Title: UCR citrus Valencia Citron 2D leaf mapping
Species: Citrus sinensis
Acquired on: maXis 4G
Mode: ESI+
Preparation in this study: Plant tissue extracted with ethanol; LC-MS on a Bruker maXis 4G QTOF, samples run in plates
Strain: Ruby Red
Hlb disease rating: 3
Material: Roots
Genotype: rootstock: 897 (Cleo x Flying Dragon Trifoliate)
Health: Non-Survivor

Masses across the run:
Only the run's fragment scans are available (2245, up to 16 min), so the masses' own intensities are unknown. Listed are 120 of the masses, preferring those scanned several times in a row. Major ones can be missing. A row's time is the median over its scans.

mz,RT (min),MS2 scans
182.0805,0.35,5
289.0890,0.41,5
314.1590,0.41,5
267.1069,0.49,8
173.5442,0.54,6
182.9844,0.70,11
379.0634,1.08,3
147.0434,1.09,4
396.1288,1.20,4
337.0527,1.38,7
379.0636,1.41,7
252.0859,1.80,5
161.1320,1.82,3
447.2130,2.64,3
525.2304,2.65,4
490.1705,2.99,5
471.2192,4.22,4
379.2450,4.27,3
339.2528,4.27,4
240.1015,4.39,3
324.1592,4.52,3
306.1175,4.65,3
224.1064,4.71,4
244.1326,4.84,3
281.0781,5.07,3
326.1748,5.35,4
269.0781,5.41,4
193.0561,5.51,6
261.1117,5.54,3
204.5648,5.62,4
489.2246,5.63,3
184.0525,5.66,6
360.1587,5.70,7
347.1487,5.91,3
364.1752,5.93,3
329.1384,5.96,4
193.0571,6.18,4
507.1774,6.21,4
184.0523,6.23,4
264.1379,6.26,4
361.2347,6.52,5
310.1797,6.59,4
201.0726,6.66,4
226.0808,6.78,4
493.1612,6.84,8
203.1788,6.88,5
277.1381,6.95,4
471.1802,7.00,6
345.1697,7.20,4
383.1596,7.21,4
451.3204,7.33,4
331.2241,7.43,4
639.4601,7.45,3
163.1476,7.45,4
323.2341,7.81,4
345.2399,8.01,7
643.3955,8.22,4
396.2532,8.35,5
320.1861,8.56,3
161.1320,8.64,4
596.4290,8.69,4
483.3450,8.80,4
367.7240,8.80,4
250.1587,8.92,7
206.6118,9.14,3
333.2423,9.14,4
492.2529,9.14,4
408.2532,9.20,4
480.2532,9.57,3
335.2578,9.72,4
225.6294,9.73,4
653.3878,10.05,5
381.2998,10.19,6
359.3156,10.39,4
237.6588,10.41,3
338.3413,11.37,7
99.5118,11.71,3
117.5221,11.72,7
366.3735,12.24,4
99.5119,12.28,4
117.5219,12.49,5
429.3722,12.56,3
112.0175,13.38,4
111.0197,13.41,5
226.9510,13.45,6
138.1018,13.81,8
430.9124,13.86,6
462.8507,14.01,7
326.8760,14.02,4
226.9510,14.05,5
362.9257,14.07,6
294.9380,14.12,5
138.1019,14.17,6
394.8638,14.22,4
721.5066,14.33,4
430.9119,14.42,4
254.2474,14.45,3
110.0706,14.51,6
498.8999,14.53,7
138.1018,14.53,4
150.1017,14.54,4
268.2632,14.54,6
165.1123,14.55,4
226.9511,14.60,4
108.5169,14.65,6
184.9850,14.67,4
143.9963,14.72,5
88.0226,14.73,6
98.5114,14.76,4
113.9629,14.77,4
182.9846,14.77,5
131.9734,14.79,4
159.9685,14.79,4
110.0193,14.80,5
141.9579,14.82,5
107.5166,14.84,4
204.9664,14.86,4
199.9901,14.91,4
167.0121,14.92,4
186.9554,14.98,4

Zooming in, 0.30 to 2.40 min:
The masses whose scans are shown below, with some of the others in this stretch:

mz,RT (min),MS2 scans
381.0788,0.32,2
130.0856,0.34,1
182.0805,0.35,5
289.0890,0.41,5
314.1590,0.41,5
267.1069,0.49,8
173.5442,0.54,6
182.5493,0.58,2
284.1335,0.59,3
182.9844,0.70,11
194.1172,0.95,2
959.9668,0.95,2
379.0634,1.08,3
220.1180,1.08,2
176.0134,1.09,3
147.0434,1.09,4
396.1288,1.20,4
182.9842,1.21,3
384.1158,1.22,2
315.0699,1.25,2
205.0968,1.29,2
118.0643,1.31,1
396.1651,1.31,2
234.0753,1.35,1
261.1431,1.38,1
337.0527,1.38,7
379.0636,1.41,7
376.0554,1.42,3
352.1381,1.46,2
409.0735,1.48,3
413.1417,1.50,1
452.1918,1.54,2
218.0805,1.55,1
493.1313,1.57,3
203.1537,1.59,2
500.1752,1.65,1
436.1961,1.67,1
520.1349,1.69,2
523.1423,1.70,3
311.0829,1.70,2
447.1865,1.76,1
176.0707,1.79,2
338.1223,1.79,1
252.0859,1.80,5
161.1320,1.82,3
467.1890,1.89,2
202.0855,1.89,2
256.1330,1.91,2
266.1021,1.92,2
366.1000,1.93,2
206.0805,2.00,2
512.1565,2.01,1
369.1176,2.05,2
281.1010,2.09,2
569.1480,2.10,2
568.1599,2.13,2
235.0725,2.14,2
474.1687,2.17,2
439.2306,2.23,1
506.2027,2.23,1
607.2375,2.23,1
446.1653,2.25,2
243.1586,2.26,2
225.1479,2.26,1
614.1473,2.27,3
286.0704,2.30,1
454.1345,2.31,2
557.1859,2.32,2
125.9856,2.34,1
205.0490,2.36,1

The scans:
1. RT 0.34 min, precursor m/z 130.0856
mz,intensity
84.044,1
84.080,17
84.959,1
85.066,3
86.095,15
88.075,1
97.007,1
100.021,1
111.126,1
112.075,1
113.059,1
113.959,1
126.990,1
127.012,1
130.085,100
Ion formula C6H12NO2+; adduct and structure open. Estimated probability 0.98.
Peaks: 84.044 C4H6NO+ (loss of C2H6O) | 84.080 C5H10N+ (loss of CH2O2) | 85.066 C5H9O+ (loss of CH3NO) | 86.095 C5H12N+ (loss of CO2) | 113.059 C6H9O2+ (loss of NH3) | 130.085 C6H12NO2+ (precursor)

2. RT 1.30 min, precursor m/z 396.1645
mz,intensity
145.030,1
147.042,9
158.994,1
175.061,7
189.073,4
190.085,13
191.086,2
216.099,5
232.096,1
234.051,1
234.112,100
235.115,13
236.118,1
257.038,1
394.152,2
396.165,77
Likely formula C19H25NO8 ([M+H]+, ion C19H26NO8+). Estimated probability 0.90.
Structure candidates for C19H25NO8 [M+H]+, most likely first: 0.12 CC(O)Cc1cc(=O)c2cc(OC3OC(CO)C(O)C(O)C3O)ccc2n1C (in silico) | 0.88 none of these
Peaks: 147.042 C9H7O2+ | 175.061 C7H11O5+ | 190.085 C11H12NO2+ | 216.099 C13H14NO2+ | 234.112 C13H16NO3+ | 396.165 C19H26NO8+ (precursor)

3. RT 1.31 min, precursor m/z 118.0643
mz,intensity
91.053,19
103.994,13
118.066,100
Ion formula probably C8H8N+. May be an in-source fragment. Estimated probability 0.78.
Peaks: 91.053 C7H7+ (loss of HCN) | 118.066 C8H8N+ (precursor)

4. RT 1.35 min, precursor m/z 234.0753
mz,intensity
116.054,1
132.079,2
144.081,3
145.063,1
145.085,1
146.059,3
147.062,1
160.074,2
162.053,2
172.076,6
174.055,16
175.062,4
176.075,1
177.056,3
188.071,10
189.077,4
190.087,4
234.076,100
Likely formula C12H11NO4 ([M+H]+, ion C12H12NO4+). Estimated probability 0.95.
Peaks: 132.079 C9H10N+ | 144.081 C10H10N+ (loss of C2H2O4) | 146.059 C9H8NO+ (loss of C3H4O3) | 160.074 C10H10NO+ (loss of C2H2O3) | 162.053 C9H8NO2+ (loss of C3H4O2) | 172.076 C11H10NO+ (loss of CH2O3) | 174.055 C10H8NO2+ (loss of C2H4O2) | 188.071 C11H10NO2+ (loss of CH2O2) | 190.087 C11H12NO2+ (loss of CO2) | 234.076 C12H12NO4+ (precursor)

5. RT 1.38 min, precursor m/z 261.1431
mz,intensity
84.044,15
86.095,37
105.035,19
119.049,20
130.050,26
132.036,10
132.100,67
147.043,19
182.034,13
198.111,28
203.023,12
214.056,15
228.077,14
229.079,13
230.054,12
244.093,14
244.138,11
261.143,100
Ion formula probably C11H21N2O5+.

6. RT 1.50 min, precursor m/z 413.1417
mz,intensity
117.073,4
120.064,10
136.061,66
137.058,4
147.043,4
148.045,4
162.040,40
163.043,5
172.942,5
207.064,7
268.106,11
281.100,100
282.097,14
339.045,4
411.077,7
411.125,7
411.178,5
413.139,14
C15H20N6O8, [M+H]+: N6-Threonylcarbamoyladenosine or an isomer (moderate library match). CC(O)C(NC(=O)Nc1ncnc2c1ncn2C1OC(CO)C(O)C1O)C(=O)O. Belongs to Purine nucleosides.

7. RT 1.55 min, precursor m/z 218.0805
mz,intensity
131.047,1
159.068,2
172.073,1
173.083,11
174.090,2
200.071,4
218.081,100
Ion formula C12H12NO3+; adduct and structure open. Estimated probability 1.00. Class: Quinolines and derivatives.
Peaks: 131.047 C9H7O+ (loss of C3H5NO2) | 174.090 C11H12NO+ (loss of CO2) | 200.071 C12H10NO2+ (loss of H2O) | 218.081 C12H12NO3+ (precursor)

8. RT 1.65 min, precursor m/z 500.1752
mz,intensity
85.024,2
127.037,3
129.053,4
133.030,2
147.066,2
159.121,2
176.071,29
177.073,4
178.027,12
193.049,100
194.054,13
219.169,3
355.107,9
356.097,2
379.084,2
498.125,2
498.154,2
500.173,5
Likely formula C22H29NO12 ([M+H]+, ion C22H30NO12+). Estimated probability 0.77.
Peaks: 176.071 C10H10NO2+ | 193.049 C10H9O4+ | 500.173 C22H30NO12+ (precursor)

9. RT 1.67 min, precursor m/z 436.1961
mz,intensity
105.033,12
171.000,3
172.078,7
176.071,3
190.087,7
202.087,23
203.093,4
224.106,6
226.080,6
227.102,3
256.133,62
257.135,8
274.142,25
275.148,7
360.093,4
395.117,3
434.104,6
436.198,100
Likely formula C22H29NO8 ([M+H]+, ion C22H30NO8+). Estimated probability 0.92. Class: Quinolines and derivatives.
Peaks: 105.033 C7H5O+ | 176.071 C10H10NO2+ | 190.087 C11H12NO2+ | 202.087 C12H12NO2+ | 224.106 C15H14NO+ | 256.133 C16H18NO2+ | 274.142 C16H20NO3+ | 275.148 C13H23O6+ | 436.198 C22H30NO8+ (precursor)

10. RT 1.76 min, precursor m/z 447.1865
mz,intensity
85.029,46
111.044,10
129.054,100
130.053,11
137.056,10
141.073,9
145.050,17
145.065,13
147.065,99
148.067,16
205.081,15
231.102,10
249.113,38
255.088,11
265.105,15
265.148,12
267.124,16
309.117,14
Likely formula C20H30O11 ([M+H]+, ion C20H31O11+). Estimated probability 0.94.
Peaks: 85.029 C4H5O2+ | 111.044 C6H7O2+ | 129.054 C6H9O3+ | 145.050 C6H9O4+ | 145.065 C10H9O+ | 147.065 C6H11O4+ | 231.102 C14H15O3+ | 249.113 C14H17O4+ | 255.088 C12H15O6+ | 265.105 C14H17O5+ | 267.124 C14H19O5+ | 309.117 C12H21O9+

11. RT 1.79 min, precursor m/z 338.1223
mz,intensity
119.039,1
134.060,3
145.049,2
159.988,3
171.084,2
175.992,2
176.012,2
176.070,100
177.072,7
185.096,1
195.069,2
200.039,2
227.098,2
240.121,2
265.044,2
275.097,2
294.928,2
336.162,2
Likely formula C16H19NO7 ([M+H]+, ion C16H20NO7+). Estimated probability 0.93.
Structure candidates for C16H19NO7 [M+H]+, most likely first: 0.14 Cn1c(=O)cc(OC2OC(CO)C(O)C(O)C2O)c2ccccc21 (in silico) | 0.86 none of these
Peaks: 176.070 C10H10NO2+

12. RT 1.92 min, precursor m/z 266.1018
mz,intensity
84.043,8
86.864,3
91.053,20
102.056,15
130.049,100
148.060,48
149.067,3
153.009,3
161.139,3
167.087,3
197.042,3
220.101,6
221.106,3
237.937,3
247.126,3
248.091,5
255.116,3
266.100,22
[M+H]+ of C13H15NO5. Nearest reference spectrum N-Phenylacetylglutamic acid, O=C(O)CCC(NC(=O)Cc1ccccc1)C(=O)O; the fit is partial, so an isomer is as likely. Compound class: Organic acids and derivatives / Carboxylic acids and derivatives.
Peaks: 84.043 C4H6NO+ | 91.053 C7H7+ | 102.056 C4H8NO2+ | 130.049 C5H8NO3+ | 148.060 C5H10NO4+ | 266.100 C13H16NO5+ (precursor)

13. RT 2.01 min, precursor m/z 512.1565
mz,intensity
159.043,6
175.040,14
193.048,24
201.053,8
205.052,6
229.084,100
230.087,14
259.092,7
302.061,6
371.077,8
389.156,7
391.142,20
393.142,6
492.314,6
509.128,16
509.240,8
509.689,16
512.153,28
Candidate ion formulas, none certain: C26H26NO10+, score 0.10.

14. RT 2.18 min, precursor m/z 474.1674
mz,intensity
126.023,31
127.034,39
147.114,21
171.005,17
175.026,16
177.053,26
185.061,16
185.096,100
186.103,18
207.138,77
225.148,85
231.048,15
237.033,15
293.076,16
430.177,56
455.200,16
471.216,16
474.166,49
Losses from the precursor: CO2 to 430.177.

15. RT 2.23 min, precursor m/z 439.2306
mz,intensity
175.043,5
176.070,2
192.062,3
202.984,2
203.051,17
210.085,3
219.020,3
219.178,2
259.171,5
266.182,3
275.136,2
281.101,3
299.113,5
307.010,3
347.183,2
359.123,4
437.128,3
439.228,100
Ion formula probably C21H36NaO8+.

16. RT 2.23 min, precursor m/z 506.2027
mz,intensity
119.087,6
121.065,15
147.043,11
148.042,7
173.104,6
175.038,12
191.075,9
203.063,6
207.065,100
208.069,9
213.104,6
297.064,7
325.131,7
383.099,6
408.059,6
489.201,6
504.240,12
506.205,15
Ion formula probably C25H32NO10+. Estimated probability 0.54.
Peaks: 121.065 C8H9O+ | 147.043 C9H7O2+ | 175.038 C10H7O3+ | 207.065 C11H11O4+ | 383.099 C17H19O10+ | 506.205 C25H32NO10+ (precursor)

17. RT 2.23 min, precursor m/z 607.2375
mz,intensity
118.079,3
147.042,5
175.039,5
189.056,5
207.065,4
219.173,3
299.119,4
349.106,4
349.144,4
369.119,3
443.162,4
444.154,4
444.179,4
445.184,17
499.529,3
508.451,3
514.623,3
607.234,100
Ion formula probably C28H40NaO13+. A better scan would help confirm this. Estimated probability 0.80.
Structure candidates for C28H40O13 [M+Na]+, most likely first: 0.15 COc1cc(CC(CO)C(COC2OC(CO)C(O)C(O)C2O)Cc2cc(OC)c(O)c(OC)c2)cc(OC)c1O | 0.08 COc1cc(CC(CO)C(CO)Cc2cc(OC)c(OC3OC(CO)C(O)C(O)C3O)c(OC)c2)cc(OC)c1O | 0.07 COc1cc(CCCO)cc(OC)c1OC(CO)Cc1cc(OC)c(OC2OC(CO)C(O)C(O)C2O)c(OC)c1 | 0.70 none of these
Peaks: 175.039 C10H7O3+ | 207.065 C11H11O4+ | 219.173 C15H23O+ | 349.144 C13H26NaO9+ | 369.119 C17H21O9+ | 443.162 C22H28NaO8+ | 607.234 C28H40NaO13+ (precursor)

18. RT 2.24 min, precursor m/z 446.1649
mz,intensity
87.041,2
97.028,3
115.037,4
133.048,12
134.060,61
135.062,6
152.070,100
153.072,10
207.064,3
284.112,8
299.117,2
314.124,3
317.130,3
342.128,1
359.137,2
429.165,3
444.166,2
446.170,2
Likely formula C19H27NO11 ([M+H]+, ion C19H28NO11+). Estimated probability 0.97.
Structure candidates for C19H27NO11 [M+H]+, most likely first: 0.07 Lucuminamide, NC(=O)C(OC1OC(COC2OCC(O)C(O)C2O)C(O)C(O)C1O)c1ccccc1 | 0.05 CNc1ccccc1C(=O)OC1OC(COC2OCC(O)C(O)C2O)C(O)C(O)C1O (in silico) | 0.03 CNc1ccccc1C(=O)OC1OC(COC2OCC(O)(CO)C2O)C(O)C(O)C1O (in silico) | 0.85 none of these
Peaks: 115.037 C5H7O3+ | 133.048 C5H9O4+ | 134.060 C8H8NO+ | 152.070 C8H10NO2+ | 284.112 C13H18NO6+

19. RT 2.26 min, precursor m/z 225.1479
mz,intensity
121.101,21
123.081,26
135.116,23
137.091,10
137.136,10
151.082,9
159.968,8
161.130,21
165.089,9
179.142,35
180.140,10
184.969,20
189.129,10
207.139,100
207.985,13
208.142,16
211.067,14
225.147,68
Ion formula C13H21O3+; adduct and structure open. Estimated probability 0.99.
Peaks: 121.101 C9H13+ | 123.081 C8H11O+ | 135.116 C10H15+ (loss of C3H6O3) | 165.089 C10H13O2+ (loss of C3H8O) | 179.142 C12H19O+ (loss of CH2O2) | 207.139 C13H19O2+ (loss of H2O) | 225.147 C13H21O3+ (precursor)

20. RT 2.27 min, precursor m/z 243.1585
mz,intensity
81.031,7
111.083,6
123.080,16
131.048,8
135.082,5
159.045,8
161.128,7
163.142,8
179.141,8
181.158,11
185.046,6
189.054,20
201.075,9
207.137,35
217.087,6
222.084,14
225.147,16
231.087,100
Ion formula probably C13H23O4+. Some main peaks are unassigned, so the spectrum may be mixed.

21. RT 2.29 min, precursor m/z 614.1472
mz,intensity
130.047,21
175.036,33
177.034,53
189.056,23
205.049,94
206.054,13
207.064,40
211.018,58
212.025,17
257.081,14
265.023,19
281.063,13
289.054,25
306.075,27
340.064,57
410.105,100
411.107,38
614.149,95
Ion formula probably C25H32N3O11S2+. Estimated probability 0.68.
Peaks: 175.036 C6H11N2S2+ | 205.049 C11H9O4+ | 207.064 C11H11O4+ | 614.149 C25H32N3O11S2+ (precursor)

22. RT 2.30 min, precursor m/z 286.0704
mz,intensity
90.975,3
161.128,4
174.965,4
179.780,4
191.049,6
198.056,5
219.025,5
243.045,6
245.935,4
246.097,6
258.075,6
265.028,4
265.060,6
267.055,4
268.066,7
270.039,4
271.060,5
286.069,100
Ion formula probably C15H12NO5+. A better scan would help confirm this.

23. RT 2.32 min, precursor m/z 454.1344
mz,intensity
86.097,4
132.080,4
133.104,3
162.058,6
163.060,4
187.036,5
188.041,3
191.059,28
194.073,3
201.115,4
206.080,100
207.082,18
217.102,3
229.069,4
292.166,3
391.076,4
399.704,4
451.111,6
Likely formula C20H23NO11 ([M+H]+, ion C20H24NO11+). A better scan would help confirm this. Estimated probability 0.75.
Structure candidates for C20H23NO11 [M+H]+, most likely first: 0.10 COc1cc(=O)n(C)c2c(OC3OC(COC(=O)CC(=O)O)C(O)C(O)C3O)cccc12 (in silico) | 0.90 none of these
Peaks: 132.080 C9H10N+ | 163.060 C6H11O5+ | 206.080 C11H12NO3+

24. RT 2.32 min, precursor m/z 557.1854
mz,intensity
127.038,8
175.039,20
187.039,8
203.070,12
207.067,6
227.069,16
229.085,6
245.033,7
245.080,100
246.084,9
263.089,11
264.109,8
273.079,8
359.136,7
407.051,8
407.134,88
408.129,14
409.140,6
Likely formula C25H32O14 ([M+H]+, ion C25H33O14+). Estimated probability 0.94. Class: Coumarins and derivatives.
Structure candidates for C25H32O14 [M+H]+, most likely first: 0.09 CC1(C)Oc2ccc3ccc(=O)oc3c2C(OC2OCC(O)C(O)C2O)C1OC1OC(CO)C(O)C(O)C1O (in silico) | 0.07 CC1(C)Oc2ccc3ccc(=O)oc3c2C(O)C1OC1OC(COC2OCC(O)(CO)C2O)C(O)C(O)C1O | 0.05 CC(C)(OC1OC(COC2OCC(O)(CO)C2O)C(O)C(O)C1O)C1Oc2ccc3ccc(=O)oc3c2C1O | 0.79 none of these
Peaks: 127.038 C6H7O3+ | 175.039 C10H7O3+ | 187.039 C11H7O3+ | 203.070 C12H11O3+ | 227.069 C14H11O3+ | 229.085 C14H13O3+ | 245.080 C14H13O4+ | 263.089 C14H15O5+ | 273.079 C8H17O10+ | 407.134 C20H23O9+

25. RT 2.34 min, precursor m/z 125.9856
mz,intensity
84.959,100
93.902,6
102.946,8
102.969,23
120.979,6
Likely calcium adduct ion: CaC3H4NO2+. Estimated probability 0.89.

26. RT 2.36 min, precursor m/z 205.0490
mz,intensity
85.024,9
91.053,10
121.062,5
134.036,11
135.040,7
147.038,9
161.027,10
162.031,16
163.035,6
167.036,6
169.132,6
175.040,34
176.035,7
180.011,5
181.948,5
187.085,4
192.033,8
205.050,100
Ion formula probably C11H9O4+.

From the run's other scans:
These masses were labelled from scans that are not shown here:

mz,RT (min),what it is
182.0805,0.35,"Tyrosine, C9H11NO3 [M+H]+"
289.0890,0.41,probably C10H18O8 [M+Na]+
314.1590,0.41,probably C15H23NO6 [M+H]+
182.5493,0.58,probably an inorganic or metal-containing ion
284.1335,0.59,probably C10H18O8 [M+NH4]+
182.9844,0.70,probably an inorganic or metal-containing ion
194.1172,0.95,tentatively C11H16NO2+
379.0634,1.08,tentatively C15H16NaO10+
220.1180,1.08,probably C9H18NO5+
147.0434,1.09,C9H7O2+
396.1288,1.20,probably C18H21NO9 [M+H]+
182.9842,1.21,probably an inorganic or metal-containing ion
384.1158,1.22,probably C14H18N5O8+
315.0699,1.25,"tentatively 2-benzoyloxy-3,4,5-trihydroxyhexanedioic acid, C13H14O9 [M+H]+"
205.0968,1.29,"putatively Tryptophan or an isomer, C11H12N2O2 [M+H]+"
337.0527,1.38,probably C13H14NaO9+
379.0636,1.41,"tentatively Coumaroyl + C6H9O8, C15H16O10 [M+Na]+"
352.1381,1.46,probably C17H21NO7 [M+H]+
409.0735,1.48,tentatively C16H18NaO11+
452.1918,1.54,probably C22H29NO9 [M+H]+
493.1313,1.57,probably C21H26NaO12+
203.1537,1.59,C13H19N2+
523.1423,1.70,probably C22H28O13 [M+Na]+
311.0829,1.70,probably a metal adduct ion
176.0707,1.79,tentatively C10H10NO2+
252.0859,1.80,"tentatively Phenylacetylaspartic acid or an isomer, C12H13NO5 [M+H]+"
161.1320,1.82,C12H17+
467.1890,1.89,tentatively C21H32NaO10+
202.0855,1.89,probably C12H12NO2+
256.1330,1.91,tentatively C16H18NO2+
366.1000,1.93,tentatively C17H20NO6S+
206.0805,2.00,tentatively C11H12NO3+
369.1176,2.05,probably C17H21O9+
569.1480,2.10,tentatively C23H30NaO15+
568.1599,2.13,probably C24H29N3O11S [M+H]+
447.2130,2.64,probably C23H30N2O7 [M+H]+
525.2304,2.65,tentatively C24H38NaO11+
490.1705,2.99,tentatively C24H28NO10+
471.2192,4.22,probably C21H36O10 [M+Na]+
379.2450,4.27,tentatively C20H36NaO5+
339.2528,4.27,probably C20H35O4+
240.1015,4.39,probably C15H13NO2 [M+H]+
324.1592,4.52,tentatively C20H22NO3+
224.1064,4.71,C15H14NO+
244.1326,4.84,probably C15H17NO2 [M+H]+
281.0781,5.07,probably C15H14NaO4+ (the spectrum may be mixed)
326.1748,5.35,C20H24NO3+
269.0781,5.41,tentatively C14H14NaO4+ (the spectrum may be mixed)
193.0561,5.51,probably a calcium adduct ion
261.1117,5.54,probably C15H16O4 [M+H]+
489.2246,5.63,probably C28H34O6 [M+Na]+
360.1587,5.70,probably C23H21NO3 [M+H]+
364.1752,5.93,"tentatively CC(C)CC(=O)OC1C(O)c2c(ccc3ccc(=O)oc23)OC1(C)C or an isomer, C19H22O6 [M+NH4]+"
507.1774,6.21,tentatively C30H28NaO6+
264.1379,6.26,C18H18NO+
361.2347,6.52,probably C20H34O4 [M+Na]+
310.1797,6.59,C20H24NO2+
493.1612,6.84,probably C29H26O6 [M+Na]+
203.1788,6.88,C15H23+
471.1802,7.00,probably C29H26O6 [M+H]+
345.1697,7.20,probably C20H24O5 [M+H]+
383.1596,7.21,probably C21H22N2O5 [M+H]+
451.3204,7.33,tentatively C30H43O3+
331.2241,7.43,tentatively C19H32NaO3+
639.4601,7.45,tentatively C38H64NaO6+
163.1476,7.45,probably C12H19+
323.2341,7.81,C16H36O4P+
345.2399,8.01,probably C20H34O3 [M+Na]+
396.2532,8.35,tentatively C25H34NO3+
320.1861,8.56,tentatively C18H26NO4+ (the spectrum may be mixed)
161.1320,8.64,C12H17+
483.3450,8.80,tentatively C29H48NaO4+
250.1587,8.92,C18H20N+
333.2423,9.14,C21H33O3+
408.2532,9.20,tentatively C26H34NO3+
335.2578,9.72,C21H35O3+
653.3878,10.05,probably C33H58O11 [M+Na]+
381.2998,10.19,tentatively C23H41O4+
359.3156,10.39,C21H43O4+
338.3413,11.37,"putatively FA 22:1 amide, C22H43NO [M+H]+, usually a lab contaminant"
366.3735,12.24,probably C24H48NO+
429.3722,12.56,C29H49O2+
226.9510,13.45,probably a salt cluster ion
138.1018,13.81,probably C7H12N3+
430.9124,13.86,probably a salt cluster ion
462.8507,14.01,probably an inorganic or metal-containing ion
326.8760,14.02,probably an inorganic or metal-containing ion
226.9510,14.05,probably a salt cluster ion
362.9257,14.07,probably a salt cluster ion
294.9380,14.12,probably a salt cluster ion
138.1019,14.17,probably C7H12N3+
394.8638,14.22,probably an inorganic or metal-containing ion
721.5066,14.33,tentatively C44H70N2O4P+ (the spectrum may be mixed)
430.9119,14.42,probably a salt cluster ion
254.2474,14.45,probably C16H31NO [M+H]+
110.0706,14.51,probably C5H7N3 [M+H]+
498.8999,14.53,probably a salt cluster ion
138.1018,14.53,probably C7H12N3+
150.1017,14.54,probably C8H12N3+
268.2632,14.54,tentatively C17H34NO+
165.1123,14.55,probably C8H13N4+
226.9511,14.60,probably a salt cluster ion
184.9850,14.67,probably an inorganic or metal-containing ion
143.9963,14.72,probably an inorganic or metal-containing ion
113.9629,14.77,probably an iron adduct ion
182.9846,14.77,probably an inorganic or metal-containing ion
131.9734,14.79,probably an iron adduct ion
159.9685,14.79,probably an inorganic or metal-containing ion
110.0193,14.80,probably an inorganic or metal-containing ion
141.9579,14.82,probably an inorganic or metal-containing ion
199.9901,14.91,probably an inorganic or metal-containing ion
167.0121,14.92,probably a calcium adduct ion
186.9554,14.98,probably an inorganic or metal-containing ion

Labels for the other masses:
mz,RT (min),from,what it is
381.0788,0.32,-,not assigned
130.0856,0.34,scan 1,C6H12NO2+
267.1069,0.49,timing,probably [M+H]+ of the molecule that gives 289.0890 (C10H18O8)
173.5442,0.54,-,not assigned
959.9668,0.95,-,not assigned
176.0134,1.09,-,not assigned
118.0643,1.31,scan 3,tentatively C8H8N+
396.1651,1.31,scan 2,probably C19H25NO8 [M+H]+
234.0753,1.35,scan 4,probably C12H11NO4 [M+H]+
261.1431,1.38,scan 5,tentatively C11H21N2O5+
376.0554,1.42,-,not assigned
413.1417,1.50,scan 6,"tentatively N6-Threonylcarbamoyladenosine or an isomer, C15H20N6O8 [M+H]+"
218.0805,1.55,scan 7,C12H12NO3+
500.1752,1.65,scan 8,probably C22H29NO12 [M+H]+
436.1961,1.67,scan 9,probably C22H29NO8 [M+H]+
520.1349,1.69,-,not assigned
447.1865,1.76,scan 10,probably C20H30O11 [M+H]+
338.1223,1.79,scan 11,probably C16H19NO7 [M+H]+
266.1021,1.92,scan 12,"tentatively N-Phenylacetylglutamic acid or an isomer, C13H15NO5 [M+H]+"
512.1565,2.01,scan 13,not assigned
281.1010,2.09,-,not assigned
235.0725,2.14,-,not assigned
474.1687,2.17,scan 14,not assigned
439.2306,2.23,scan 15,tentatively C21H36NaO8+
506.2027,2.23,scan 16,tentatively C25H32NO10+
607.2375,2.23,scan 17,tentatively C28H40NaO13+
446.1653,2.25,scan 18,probably C19H27NO11 [M+H]+
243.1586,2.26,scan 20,tentatively C13H23O4+ (the spectrum may be mixed)
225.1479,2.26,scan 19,C13H21O3+
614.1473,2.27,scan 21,tentatively C25H32N3O11S2+
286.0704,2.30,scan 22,tentatively C15H12NO5+
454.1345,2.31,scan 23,probably C20H23NO11 [M+H]+
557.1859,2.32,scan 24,probably C25H32O14 [M+H]+
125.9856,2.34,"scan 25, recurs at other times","probably a calcium adduct ion (perhaps background, or a peak's tail)"
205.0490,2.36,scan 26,tentatively C11H9O4+
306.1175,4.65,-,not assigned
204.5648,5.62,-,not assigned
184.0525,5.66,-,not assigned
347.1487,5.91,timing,probably [M+H]+ of the molecule that gives 364.1752 (C19H22O6)
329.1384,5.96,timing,probably [M+H-H2O]+ of the molecule that gives 364.1752 (C19H22O6)
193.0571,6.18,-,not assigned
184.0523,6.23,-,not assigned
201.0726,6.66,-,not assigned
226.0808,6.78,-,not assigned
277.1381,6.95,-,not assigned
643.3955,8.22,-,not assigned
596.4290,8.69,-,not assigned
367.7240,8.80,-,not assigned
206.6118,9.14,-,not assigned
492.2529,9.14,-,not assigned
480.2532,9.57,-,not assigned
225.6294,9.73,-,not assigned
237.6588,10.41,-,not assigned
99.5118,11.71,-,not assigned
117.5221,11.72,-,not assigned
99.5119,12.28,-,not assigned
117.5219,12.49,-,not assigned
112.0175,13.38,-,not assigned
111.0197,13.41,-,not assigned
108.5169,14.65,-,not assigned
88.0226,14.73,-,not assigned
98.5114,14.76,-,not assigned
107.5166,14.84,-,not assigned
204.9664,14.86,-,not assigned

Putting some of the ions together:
- At 0.41 min, 2 masses probably come from one molecule, C10H18O8: 289.0890 [M+Na]+ and 267.1069 [M+H]+.
- At 5.93 min, 3 masses probably come from one molecule, tentatively CC(C)CC(=O)OC1C(O)c2c(ccc3ccc(=O)oc23)OC1(C)C or an isomer (C19H22O6): 364.1752 [M+NH4]+, 347.1487 [M+H]+ and 329.1384 [M+H-H2O]+.